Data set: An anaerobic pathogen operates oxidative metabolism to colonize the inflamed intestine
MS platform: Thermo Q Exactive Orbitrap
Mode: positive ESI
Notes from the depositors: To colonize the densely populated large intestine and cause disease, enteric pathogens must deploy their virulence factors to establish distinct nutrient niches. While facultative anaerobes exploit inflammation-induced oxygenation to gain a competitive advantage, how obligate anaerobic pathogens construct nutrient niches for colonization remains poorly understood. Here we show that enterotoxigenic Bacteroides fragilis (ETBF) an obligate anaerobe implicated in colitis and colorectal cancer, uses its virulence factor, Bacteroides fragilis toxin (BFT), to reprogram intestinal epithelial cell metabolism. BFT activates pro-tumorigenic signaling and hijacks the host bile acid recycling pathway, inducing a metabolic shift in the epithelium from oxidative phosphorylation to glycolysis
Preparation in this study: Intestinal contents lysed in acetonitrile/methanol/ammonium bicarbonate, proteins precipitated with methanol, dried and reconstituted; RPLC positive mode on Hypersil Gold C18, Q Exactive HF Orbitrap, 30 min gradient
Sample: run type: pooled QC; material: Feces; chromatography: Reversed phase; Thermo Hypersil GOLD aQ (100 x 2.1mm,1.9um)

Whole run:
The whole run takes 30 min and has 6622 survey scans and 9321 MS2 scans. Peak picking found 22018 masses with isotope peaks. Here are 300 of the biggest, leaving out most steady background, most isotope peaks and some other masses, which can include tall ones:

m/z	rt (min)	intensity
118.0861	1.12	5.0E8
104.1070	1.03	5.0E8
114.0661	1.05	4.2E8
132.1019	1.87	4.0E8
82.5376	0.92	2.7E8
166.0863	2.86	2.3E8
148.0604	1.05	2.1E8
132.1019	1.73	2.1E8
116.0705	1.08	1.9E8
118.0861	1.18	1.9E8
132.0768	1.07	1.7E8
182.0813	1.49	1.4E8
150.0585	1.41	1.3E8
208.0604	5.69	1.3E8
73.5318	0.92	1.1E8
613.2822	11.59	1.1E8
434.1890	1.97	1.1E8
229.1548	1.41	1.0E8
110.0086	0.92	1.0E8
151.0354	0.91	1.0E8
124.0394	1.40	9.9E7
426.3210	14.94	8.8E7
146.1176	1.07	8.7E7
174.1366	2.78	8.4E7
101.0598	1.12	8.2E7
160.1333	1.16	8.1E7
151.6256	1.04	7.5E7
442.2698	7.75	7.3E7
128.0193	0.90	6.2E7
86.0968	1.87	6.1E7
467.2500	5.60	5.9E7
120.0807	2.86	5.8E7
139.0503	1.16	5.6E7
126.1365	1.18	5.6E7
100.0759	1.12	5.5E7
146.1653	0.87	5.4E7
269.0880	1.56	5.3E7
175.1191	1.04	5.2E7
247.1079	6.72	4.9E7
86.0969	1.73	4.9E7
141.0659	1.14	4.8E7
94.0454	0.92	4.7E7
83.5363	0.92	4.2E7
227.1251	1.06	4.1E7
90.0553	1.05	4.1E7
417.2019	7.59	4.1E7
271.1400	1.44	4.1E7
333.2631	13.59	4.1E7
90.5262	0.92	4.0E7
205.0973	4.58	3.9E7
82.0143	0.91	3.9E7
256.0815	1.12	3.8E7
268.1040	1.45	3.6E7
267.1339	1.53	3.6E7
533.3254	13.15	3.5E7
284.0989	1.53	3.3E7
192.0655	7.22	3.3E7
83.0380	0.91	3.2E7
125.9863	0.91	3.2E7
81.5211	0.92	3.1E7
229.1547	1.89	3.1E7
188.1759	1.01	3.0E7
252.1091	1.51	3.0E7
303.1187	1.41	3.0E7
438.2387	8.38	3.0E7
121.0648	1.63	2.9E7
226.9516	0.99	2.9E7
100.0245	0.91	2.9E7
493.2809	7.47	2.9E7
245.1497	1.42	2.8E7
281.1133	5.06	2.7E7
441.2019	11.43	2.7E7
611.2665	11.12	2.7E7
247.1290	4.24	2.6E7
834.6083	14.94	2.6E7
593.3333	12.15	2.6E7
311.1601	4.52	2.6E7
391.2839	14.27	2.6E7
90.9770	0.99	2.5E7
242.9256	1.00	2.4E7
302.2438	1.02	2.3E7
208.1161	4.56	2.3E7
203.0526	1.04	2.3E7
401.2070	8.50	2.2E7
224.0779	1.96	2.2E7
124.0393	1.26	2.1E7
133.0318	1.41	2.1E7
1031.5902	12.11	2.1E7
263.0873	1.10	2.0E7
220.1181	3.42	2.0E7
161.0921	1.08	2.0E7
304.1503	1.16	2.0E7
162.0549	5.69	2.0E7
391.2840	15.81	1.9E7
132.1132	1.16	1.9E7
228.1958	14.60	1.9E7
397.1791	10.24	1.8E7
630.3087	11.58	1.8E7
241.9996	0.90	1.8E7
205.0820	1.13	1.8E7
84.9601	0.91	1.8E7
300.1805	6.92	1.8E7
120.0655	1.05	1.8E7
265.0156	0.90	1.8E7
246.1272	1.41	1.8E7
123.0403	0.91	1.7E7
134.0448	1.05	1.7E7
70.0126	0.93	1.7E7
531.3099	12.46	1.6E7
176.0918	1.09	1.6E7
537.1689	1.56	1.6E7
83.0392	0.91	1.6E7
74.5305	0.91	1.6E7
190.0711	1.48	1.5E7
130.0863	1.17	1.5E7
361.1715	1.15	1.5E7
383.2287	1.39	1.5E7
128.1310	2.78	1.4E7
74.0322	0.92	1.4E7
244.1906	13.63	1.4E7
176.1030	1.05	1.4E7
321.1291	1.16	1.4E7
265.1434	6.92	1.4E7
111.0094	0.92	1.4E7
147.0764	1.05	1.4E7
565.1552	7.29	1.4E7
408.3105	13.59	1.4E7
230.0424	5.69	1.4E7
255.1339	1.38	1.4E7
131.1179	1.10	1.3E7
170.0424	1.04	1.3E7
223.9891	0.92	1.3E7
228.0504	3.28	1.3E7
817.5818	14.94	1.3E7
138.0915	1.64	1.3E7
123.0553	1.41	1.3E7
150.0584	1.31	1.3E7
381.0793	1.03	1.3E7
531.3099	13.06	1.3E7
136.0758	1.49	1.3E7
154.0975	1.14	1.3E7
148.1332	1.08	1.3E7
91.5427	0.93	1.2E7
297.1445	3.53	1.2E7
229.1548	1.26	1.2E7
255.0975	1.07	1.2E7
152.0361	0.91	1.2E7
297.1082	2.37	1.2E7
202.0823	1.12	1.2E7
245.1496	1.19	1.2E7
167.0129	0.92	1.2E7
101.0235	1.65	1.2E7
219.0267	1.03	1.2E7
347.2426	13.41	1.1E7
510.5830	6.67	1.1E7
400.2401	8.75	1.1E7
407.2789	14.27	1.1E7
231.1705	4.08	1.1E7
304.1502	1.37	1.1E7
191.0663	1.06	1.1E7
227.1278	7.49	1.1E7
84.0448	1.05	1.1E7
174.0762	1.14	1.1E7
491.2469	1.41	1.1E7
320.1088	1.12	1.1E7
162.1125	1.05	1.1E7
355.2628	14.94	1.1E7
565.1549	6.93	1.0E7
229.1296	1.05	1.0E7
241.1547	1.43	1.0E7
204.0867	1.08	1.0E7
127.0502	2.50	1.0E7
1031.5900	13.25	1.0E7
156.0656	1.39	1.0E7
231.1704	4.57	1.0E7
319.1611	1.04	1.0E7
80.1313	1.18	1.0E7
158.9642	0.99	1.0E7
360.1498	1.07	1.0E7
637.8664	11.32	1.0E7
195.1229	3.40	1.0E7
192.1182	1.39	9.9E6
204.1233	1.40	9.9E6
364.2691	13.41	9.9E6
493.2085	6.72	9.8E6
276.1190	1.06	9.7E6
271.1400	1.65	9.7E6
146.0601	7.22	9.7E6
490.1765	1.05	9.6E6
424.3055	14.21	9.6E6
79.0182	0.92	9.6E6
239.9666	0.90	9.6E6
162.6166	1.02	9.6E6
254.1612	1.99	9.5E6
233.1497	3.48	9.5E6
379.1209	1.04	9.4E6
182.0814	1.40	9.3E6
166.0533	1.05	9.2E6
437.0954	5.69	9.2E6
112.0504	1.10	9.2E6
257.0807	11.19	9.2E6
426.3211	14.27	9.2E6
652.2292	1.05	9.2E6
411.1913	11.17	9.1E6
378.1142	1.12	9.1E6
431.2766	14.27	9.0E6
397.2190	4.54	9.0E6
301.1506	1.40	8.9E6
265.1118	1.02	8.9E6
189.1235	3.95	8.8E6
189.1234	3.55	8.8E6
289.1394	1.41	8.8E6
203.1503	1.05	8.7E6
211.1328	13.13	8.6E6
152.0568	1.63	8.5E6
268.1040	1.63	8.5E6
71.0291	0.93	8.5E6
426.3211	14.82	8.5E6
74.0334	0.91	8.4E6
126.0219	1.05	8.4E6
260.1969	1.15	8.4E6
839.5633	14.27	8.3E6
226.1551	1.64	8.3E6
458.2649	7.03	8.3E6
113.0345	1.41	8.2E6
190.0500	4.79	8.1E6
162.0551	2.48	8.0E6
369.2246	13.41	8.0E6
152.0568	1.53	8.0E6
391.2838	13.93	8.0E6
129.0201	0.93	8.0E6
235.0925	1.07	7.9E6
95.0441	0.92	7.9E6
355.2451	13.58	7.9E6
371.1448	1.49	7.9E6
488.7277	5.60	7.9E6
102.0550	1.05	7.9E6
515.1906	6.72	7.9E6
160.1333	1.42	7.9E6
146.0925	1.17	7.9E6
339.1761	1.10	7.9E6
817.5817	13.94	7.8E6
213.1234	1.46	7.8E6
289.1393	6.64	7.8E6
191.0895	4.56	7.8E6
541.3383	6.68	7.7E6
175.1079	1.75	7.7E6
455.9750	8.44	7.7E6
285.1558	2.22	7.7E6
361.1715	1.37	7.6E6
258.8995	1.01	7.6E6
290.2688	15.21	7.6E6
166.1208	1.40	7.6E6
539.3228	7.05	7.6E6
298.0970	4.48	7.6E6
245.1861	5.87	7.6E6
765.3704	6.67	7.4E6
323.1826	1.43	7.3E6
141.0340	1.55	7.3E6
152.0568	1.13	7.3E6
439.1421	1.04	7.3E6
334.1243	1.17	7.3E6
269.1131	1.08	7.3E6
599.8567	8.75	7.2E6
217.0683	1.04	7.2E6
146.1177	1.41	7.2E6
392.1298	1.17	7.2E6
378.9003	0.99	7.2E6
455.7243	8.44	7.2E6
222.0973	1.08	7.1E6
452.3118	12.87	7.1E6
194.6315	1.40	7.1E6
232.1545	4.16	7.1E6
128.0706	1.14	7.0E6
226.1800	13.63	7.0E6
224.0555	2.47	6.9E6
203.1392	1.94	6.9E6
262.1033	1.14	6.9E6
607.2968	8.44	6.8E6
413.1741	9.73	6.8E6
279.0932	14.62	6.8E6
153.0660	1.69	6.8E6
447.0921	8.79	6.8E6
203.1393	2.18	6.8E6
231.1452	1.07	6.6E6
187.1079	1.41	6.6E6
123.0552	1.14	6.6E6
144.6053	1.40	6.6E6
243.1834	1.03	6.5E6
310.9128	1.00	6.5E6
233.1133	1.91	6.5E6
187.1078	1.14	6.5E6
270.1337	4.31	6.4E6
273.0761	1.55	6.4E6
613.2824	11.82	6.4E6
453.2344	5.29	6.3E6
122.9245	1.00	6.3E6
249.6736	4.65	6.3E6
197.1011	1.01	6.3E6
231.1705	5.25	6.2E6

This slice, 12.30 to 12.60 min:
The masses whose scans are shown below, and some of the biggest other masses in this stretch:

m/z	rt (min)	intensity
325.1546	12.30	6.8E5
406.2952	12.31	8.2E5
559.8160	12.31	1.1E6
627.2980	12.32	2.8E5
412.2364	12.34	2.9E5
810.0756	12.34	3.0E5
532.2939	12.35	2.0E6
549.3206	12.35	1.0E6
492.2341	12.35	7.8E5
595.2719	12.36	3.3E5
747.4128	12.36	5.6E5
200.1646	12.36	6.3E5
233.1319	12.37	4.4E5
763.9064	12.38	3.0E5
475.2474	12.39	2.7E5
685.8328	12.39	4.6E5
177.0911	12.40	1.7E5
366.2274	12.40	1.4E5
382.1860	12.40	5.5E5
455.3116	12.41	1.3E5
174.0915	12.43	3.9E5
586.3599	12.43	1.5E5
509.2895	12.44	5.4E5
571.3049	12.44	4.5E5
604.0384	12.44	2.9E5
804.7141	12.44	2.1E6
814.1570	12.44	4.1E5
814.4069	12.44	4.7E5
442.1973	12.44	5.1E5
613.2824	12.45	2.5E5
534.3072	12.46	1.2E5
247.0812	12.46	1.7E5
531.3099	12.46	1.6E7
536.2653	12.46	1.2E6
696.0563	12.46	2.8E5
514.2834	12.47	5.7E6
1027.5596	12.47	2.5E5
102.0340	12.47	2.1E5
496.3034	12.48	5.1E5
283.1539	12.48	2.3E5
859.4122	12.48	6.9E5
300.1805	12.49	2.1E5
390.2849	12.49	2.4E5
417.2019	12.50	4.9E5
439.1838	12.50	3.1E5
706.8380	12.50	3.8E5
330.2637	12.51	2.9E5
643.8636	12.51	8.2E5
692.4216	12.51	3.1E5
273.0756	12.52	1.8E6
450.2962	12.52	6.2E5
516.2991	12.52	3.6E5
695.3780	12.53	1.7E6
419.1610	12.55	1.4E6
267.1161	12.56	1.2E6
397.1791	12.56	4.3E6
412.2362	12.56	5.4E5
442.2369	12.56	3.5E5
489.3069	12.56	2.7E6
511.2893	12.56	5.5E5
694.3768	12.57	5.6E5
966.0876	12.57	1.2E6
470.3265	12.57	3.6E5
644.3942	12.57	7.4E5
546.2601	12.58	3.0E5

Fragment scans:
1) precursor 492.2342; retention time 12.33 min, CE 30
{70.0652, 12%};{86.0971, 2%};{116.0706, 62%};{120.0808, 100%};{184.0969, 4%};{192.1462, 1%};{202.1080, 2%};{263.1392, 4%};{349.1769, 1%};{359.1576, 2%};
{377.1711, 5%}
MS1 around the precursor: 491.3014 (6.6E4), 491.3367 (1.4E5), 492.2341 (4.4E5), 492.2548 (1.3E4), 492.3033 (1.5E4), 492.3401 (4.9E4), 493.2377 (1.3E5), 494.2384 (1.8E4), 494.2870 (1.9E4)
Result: C24H34N3O8+; most likely C24H33N3O8 as [M+H]+. No structure assigned. Likely class: Carboxylic acids and derivatives.

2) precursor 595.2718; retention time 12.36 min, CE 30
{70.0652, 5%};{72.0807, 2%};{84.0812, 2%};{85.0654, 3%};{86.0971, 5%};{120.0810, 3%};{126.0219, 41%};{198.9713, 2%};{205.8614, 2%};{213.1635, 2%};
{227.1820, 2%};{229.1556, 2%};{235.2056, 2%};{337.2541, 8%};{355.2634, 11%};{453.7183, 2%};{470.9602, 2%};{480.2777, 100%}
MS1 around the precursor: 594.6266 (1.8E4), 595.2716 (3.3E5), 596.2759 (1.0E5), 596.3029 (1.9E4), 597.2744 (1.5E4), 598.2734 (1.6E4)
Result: C26H47N2O9S2+; most likely C26H43NO9S2 as [M+NH4]+. No structure assigned.

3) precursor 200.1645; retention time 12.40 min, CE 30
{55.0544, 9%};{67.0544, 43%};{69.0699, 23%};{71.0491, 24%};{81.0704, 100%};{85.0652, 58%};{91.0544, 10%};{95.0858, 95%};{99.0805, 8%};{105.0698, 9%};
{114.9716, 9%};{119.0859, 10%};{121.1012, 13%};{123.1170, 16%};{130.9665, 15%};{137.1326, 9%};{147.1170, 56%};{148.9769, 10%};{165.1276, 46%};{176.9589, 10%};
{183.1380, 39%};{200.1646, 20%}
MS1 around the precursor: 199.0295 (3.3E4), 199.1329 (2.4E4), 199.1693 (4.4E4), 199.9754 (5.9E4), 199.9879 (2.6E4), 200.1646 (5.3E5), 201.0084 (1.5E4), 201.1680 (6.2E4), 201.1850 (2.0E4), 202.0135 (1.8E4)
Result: Ion formula C11H22NO2+; adduct and structure open.

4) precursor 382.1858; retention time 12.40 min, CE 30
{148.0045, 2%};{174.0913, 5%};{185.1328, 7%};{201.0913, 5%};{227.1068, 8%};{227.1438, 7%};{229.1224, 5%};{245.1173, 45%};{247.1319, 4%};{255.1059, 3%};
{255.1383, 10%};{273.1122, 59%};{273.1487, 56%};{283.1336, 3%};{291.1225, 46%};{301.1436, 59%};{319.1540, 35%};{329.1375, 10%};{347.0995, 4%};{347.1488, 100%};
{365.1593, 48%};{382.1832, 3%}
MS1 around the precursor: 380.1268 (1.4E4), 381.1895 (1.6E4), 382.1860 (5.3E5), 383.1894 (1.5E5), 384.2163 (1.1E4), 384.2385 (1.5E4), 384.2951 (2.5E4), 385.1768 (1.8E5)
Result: C19H28NO7+; most likely C19H24O7 as [M+NH4]+. No structure assigned.

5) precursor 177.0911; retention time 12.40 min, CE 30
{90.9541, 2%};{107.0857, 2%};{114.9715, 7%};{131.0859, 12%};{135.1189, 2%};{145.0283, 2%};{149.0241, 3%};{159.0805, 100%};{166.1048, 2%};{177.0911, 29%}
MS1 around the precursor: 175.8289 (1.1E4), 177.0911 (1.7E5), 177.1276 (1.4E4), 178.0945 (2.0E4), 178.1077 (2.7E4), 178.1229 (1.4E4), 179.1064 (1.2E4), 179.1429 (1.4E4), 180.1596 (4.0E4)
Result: Ion formula C11H13O2+; adduct and structure open.

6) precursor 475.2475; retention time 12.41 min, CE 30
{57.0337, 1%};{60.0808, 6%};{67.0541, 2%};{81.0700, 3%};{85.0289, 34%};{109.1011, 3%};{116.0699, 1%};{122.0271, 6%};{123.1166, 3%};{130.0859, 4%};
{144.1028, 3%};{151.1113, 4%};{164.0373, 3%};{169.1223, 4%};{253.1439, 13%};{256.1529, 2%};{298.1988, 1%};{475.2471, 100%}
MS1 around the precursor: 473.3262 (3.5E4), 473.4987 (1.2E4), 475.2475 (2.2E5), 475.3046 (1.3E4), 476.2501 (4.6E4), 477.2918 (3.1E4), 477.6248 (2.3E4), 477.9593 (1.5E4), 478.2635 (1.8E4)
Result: C22H39N2O7S+; most likely C22H38N2O7S as [M+H]+. No structure assigned.
Candidates for C22H38N2O7S [M+H]+, with the chance of each:
  CCCCCC=CC(CC(=O)OC(CC(=O)[O-])C[N+](C)(C)C)SCC(NC(C)=O)C(=O)O (in silico): 0.15
  none of these: 0.85

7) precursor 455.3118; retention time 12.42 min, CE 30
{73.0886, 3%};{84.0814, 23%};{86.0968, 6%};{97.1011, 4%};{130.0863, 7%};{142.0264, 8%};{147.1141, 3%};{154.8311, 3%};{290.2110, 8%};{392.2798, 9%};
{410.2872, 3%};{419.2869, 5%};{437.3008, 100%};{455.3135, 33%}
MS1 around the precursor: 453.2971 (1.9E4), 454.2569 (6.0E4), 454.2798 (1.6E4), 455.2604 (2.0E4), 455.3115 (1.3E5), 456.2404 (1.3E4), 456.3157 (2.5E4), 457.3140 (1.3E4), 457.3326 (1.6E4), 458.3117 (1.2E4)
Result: C24H43N2O6+; most likely C24H42N2O6 as [M+H]+. No structure assigned.

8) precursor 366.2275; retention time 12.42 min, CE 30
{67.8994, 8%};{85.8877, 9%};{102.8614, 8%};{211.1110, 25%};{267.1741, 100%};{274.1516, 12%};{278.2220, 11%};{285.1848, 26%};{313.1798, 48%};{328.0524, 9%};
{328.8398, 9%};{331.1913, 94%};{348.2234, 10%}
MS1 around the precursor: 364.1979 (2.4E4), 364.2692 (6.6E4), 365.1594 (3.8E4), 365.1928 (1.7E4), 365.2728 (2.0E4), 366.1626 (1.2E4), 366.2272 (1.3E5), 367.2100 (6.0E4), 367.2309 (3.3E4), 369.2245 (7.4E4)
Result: Neutral losses: H2O + NH3 to 331.1913. Ranked ion formulas (unconfirmed): C20H32NO5+ 0.85.

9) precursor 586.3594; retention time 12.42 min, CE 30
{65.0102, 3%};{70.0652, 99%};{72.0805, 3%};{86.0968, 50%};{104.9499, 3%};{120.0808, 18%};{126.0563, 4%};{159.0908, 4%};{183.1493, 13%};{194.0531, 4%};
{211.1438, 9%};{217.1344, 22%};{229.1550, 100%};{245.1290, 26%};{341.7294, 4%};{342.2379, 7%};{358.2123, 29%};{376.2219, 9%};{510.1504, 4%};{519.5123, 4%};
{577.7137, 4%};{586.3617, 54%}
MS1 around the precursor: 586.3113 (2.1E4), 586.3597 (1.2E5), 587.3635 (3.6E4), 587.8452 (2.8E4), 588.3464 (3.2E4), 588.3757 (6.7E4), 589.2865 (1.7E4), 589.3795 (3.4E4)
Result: C31H48N5O6+; most likely C31H47N5O6 as [M+H]+. No structure assigned. Likely class: Polypeptides.

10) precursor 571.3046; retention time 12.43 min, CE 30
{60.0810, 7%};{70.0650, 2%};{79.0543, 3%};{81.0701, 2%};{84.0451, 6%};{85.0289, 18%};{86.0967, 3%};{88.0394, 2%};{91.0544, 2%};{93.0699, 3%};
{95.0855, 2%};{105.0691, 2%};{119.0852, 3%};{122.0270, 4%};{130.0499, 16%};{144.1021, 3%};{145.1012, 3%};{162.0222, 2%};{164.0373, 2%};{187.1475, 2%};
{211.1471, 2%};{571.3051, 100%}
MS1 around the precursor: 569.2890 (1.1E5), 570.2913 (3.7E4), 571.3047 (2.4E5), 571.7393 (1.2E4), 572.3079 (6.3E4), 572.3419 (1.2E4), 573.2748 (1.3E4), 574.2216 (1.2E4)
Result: Ion formula probably C26H48N2NaO8S+. This ion alone may not settle the call.

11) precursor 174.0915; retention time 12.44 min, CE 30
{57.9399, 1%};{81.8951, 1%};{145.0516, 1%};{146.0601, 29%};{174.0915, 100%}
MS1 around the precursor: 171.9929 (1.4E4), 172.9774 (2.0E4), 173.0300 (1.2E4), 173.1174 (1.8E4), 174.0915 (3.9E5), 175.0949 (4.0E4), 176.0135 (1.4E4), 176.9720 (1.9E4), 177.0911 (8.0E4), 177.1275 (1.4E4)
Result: Neutral losses: C2H4 to 146.0601. C11H12NO+; most likely C11H11NO as [M+H]+. No structure assigned.
Candidates for C11H11NO [M+H]+, with the chance of each:
  2-(4-ethoxyphenyl)prop-2-enenitrile, C=C(C#N)c1ccc(OCC)cc1: 0.12
  3-ethoxyinden-1-imine, CCOC1=CC(=N)c2ccccc21: 0.04
  none of these: 0.84

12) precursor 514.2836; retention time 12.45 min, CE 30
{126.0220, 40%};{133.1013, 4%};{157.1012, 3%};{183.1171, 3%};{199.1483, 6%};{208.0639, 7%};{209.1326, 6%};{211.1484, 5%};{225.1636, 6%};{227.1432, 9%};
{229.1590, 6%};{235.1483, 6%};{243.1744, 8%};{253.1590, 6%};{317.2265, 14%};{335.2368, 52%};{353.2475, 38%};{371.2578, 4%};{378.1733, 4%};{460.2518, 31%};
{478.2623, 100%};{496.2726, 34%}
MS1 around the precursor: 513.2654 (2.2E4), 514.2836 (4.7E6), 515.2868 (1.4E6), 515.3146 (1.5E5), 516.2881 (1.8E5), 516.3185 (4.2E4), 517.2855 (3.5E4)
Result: Ion formula C26H44NO7S+; adduct and structure open. Likely class: Steroids and steroid derivatives.

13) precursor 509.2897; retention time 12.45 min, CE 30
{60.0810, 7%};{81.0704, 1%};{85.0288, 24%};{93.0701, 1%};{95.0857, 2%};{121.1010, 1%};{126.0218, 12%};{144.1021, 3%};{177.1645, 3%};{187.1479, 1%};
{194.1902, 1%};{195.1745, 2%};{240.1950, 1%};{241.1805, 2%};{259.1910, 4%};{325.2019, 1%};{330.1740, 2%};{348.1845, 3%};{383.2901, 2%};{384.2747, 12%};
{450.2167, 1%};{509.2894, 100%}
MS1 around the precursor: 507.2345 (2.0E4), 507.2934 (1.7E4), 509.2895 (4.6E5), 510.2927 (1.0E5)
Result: C23H45N2O8S+; most likely C23H44N2O8S as [M+H]+. No structure assigned. Likely class: Fatty Acyls.
Candidates for C23H44N2O8S [M+H]+, with the chance of each:
  C[N+](C)(C)CC(CC(=O)[O-])OC(=O)CCCCCCCCCCCCC(=O)NCCS(=O)(=O)O (in silico): 0.22
  none of these: 0.78

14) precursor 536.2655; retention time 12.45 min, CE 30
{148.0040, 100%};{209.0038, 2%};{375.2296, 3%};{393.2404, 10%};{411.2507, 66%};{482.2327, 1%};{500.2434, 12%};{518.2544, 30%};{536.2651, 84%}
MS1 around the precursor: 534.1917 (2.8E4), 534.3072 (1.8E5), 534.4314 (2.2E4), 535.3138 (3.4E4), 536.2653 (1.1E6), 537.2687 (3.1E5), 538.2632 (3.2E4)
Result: Comes out with scan 12, and the two masses fit one molecule, C26H43NO7S, as [M+H]+ there and [M+Na]+ here. [M+Na]+ of C26H43NO7S; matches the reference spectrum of CC(CCC(=O)NCCS(=O)(=O)O)C1CCC2C3C(O)CC4CC(=O)CCC4(C)C3CC(O)C12C. No standard was run, so an isomer is possible.

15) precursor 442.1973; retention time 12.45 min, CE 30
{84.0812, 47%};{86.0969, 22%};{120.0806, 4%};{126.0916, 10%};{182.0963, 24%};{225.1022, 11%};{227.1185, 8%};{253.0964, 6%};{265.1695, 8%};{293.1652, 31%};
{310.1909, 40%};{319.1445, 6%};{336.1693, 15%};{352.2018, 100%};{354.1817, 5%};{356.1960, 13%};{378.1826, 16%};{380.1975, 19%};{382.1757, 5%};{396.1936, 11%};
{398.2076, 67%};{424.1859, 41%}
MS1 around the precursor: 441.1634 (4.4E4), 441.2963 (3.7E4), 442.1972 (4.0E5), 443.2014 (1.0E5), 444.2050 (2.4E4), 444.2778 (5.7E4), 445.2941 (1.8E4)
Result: C23H28N3O6+; most likely C23H27N3O6 as [M+H]+. No structure assigned.

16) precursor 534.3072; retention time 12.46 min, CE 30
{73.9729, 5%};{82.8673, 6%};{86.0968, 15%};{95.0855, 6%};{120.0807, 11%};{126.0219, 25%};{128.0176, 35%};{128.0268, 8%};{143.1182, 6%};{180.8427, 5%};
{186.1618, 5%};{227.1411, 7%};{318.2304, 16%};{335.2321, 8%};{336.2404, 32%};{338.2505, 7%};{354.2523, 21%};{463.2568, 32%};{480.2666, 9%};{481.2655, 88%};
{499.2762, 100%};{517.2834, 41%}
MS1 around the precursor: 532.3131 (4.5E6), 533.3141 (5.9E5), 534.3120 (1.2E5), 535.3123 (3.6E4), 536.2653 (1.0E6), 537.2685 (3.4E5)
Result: Low-mass fragments fit 143.1182 C7H15N2O+, 120.0807 C8H10N+, 95.0855 C7H11+, 86.0968 C5H12N+. Commonly read as 86.0968 (leucine or isoleucine immonium), though other structures fit.

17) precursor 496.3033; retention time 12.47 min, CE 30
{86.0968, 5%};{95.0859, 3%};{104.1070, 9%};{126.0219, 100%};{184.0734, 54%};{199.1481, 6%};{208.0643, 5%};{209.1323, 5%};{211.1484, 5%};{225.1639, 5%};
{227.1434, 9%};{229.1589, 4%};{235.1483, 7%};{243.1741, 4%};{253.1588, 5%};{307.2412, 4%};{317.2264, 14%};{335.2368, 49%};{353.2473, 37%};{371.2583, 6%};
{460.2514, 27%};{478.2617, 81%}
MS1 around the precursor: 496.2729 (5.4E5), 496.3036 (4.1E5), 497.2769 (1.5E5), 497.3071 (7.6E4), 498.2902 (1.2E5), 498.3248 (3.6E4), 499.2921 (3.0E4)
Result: C23H47NO8P+; most likely C23H46NO8P as [M+H]+. No structure assigned. The spectrum may be mixed.

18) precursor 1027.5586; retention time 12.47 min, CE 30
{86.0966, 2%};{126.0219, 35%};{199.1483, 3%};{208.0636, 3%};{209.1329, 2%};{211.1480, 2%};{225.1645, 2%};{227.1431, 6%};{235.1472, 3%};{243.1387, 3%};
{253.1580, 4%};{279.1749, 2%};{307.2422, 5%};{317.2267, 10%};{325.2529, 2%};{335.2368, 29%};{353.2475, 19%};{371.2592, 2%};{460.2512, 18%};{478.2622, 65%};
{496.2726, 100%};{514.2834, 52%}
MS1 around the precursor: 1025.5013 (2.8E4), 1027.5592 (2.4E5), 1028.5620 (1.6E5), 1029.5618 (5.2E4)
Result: Comes out with scan 14, and the two masses fit one molecule, C26H43NO7S, as [M+Na]+ there and [2M+H]+ here. The ion is then C52H87N2O14S2+.

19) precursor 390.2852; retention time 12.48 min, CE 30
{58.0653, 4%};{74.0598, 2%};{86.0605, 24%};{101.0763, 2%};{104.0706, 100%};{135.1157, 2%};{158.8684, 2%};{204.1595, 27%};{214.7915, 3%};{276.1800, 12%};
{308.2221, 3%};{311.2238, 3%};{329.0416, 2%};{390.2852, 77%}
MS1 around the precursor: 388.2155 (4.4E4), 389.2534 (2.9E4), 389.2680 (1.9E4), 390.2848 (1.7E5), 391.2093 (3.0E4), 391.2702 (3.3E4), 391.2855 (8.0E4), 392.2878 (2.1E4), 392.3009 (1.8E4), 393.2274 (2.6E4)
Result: Formula only (level 4): ion C20H40NO6+; adduct uncertain.

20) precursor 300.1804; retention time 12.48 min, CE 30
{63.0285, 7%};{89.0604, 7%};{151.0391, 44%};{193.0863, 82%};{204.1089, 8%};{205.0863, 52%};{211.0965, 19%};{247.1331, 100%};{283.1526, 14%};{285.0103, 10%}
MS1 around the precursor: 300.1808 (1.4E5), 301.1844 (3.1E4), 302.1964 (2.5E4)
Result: C15H26NO5+; most likely C15H22O5 as [M+NH4]+. No structure assigned.

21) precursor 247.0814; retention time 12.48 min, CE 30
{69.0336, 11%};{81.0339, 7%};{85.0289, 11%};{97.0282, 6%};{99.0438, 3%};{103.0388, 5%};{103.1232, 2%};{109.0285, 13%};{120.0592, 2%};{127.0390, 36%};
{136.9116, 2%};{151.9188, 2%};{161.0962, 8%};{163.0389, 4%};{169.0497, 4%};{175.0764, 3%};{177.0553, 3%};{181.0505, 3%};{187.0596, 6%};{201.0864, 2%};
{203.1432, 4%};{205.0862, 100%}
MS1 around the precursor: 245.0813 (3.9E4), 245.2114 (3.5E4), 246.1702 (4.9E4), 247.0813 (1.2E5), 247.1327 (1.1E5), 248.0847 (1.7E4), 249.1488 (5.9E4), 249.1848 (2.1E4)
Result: Neutral losses: C6H10O5 to 85.0289. Ion formula C10H15O7+; adduct and structure open. This scan alone may not settle the call.

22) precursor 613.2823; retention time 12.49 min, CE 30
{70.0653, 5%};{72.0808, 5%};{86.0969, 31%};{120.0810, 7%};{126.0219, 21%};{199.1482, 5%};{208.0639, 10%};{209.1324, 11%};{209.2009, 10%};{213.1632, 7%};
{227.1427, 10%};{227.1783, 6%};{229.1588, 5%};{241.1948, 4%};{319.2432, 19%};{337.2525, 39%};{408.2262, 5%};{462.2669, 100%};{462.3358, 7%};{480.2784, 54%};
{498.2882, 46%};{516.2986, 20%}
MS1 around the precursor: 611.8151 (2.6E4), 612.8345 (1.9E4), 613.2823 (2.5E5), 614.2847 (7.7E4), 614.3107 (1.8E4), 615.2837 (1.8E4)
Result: Ion formula C26H49N2O10S2+; adduct and structure open.

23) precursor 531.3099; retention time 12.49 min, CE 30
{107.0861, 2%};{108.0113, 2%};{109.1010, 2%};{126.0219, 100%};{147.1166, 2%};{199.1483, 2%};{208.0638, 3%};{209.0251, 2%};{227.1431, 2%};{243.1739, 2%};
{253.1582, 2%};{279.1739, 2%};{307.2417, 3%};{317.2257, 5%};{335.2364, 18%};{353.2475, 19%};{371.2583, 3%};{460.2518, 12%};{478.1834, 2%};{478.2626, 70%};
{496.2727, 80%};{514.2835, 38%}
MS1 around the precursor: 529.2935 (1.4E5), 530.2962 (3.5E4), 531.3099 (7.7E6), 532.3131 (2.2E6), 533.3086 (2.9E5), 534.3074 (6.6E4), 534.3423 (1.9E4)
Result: Elutes with scan 14, and the two masses fit one molecule, C26H43NO7S, as [M+Na]+ there and [M+NH4]+ here. The ion is then C26H47N2O7S+.
Candidates for C26H43NO7S [M+NH4]+, with the chance of each:
  CC(CCC(=O)NCCS(=O)(=O)O)C1CCC2C3C(=O)C(O)C4CC(O)CCC4(C)C3CCC12C (in silico): 0.14
  7-oxo-taurodeoxycholate, CC(CCC(=O)NCCS(=O)(=O)O)C1CCC2C3C(=O)CC4CC(O)CCC4(C)C3CC(O)C12C: 0.14
  none of these: 0.72

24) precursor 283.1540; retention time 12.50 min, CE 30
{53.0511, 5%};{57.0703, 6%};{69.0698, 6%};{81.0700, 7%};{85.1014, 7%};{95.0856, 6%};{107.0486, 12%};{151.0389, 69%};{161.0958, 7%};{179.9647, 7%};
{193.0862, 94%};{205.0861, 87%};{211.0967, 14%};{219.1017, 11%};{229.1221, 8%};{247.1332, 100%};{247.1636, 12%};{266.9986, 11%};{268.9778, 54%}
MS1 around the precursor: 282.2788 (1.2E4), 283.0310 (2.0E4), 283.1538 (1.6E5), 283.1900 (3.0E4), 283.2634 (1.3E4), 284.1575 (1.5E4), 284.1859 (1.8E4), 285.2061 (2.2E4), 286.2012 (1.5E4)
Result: Elutes with scan 20, and the two masses fit one molecule, C15H22O5, as [M+NH4]+ there and [M+H]+ here. That would make the ion C15H23O5+.

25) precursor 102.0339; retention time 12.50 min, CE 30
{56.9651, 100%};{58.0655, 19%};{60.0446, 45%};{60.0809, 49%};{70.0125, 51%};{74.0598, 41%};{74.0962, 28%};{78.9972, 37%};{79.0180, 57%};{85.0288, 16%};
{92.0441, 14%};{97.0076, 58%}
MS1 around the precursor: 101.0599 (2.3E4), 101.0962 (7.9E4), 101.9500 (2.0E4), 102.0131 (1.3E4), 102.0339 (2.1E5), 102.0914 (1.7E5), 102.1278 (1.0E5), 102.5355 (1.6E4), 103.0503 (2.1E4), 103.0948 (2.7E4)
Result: Unassigned. The spectrum may be mixed.

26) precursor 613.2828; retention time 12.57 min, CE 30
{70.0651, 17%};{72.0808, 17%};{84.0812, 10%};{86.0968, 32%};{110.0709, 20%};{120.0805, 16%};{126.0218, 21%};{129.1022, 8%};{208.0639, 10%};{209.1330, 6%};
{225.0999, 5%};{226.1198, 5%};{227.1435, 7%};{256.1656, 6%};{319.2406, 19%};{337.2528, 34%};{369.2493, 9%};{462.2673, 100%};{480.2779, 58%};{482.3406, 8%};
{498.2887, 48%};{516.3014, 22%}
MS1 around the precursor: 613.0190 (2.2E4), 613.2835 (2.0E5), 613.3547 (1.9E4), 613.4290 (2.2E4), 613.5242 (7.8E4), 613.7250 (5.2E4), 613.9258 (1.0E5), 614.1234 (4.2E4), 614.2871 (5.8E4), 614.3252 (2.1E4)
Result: Ion formula C26H49N2O10S2+; adduct and structure open. This scan alone may not settle the call. The spectrum may be mixed.

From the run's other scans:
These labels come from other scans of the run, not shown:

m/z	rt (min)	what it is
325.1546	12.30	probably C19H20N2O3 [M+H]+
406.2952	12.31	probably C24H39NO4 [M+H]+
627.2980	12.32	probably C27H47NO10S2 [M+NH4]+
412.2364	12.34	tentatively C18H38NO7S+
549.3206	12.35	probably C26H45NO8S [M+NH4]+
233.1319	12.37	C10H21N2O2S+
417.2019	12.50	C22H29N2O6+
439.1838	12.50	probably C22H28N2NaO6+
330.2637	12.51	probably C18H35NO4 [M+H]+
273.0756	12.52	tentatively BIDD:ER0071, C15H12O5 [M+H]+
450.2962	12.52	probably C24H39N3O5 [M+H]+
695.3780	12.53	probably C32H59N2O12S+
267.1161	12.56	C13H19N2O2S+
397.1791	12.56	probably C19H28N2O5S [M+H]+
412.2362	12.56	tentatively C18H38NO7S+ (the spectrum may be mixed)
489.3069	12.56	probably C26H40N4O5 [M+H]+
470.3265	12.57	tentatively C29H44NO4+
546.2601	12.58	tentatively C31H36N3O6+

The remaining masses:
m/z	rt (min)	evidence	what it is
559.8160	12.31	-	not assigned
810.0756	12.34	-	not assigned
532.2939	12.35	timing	probably [M+H]+ of the molecule that gives 549.3206 (C26H45NO8S)
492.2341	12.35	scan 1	probably C24H33N3O8 [M+H]+
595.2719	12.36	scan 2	probably C26H43NO9S2 [M+NH4]+
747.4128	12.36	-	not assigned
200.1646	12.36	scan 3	C11H22NO2+
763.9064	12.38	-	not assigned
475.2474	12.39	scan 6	probably C22H38N2O7S [M+H]+
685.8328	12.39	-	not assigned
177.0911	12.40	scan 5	C11H13O2+
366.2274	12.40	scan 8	not assigned
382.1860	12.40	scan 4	probably C19H24O7 [M+NH4]+
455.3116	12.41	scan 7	probably C24H42N2O6 [M+H]+
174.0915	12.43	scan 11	probably C11H11NO [M+H]+
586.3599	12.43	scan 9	probably C31H47N5O6 [M+H]+
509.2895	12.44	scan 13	probably C23H44N2O8S [M+H]+
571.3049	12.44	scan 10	tentatively C26H48N2NaO8S+
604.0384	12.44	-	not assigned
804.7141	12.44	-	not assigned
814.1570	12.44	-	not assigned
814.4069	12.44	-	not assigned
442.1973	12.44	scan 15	probably C23H27N3O6 [M+H]+
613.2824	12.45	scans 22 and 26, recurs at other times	probably C26H49N2O10S2+ (perhaps background, or a peak's tail)
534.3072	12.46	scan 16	not assigned
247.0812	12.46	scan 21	probably C10H15O7+
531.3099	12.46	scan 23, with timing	probably [M+NH4]+ of the molecule that gives 536.2653 (C26H43NO7S)
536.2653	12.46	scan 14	putatively CC(CCC(=O)NCCS(=O)(=O)O)C1CCC2C3C(O)CC4CC(=O)CCC4(C)C3CC(O)C12C, C26H43NO7S [M+Na]+
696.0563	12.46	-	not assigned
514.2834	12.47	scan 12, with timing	probably [M+H]+ of the molecule that gives 536.2653 (C26H43NO7S)
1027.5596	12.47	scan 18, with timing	probably [2M+H]+ of the molecule that gives 536.2653 (C26H43NO7S)
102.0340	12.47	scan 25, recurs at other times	not assigned (perhaps background, or a peak's tail)
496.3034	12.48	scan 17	probably C23H46NO8P [M+H]+ (the spectrum may be mixed)
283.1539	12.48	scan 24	probably C15H22O5 [M+H]+
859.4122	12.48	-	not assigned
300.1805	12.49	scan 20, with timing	probably [M+NH4]+ of the molecule that gives 283.1539 (C15H22O5)
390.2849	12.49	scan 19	C20H40NO6+
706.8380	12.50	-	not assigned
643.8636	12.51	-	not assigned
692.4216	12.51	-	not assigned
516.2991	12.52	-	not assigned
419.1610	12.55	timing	probably [M+Na]+ of the molecule that gives 397.1791 (C19H28N2O5S)
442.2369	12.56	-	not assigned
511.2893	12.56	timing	probably [M+Na]+ of the molecule that gives 489.3069 (C26H40N4O5)
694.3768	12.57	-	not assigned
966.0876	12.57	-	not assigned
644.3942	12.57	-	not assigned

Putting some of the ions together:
- At 12.35 min, 2 masses probably come from one molecule, C26H45NO8S: 549.3206 [M+NH4]+ and 532.2939 [M+H]+.
- At 12.46 min, 4 masses probably come from one molecule, putatively CC(CCC(=O)NCCS(=O)(=O)O)C1CCC2C3C(O)CC4CC(=O)CCC4(C)C3CC(O)C12C (C26H43NO7S): 536.2653 [M+Na]+, 514.2834 [M+H]+, 531.3099 [M+NH4]+ and 1027.5596 [2M+H]+.
- At 12.48 min, 2 masses probably come from one molecule, C15H22O5: 283.1539 [M+H]+ and 300.1805 [M+NH4]+.
- At 12.56 min, 2 masses probably come from one molecule, C19H28N2O5S: 397.1791 [M+H]+ and 419.1610 [M+Na]+.
- At 12.56 min, 2 masses probably come from one molecule, C26H40N4O5: 489.3069 [M+H]+ and 511.2893 [M+Na]+.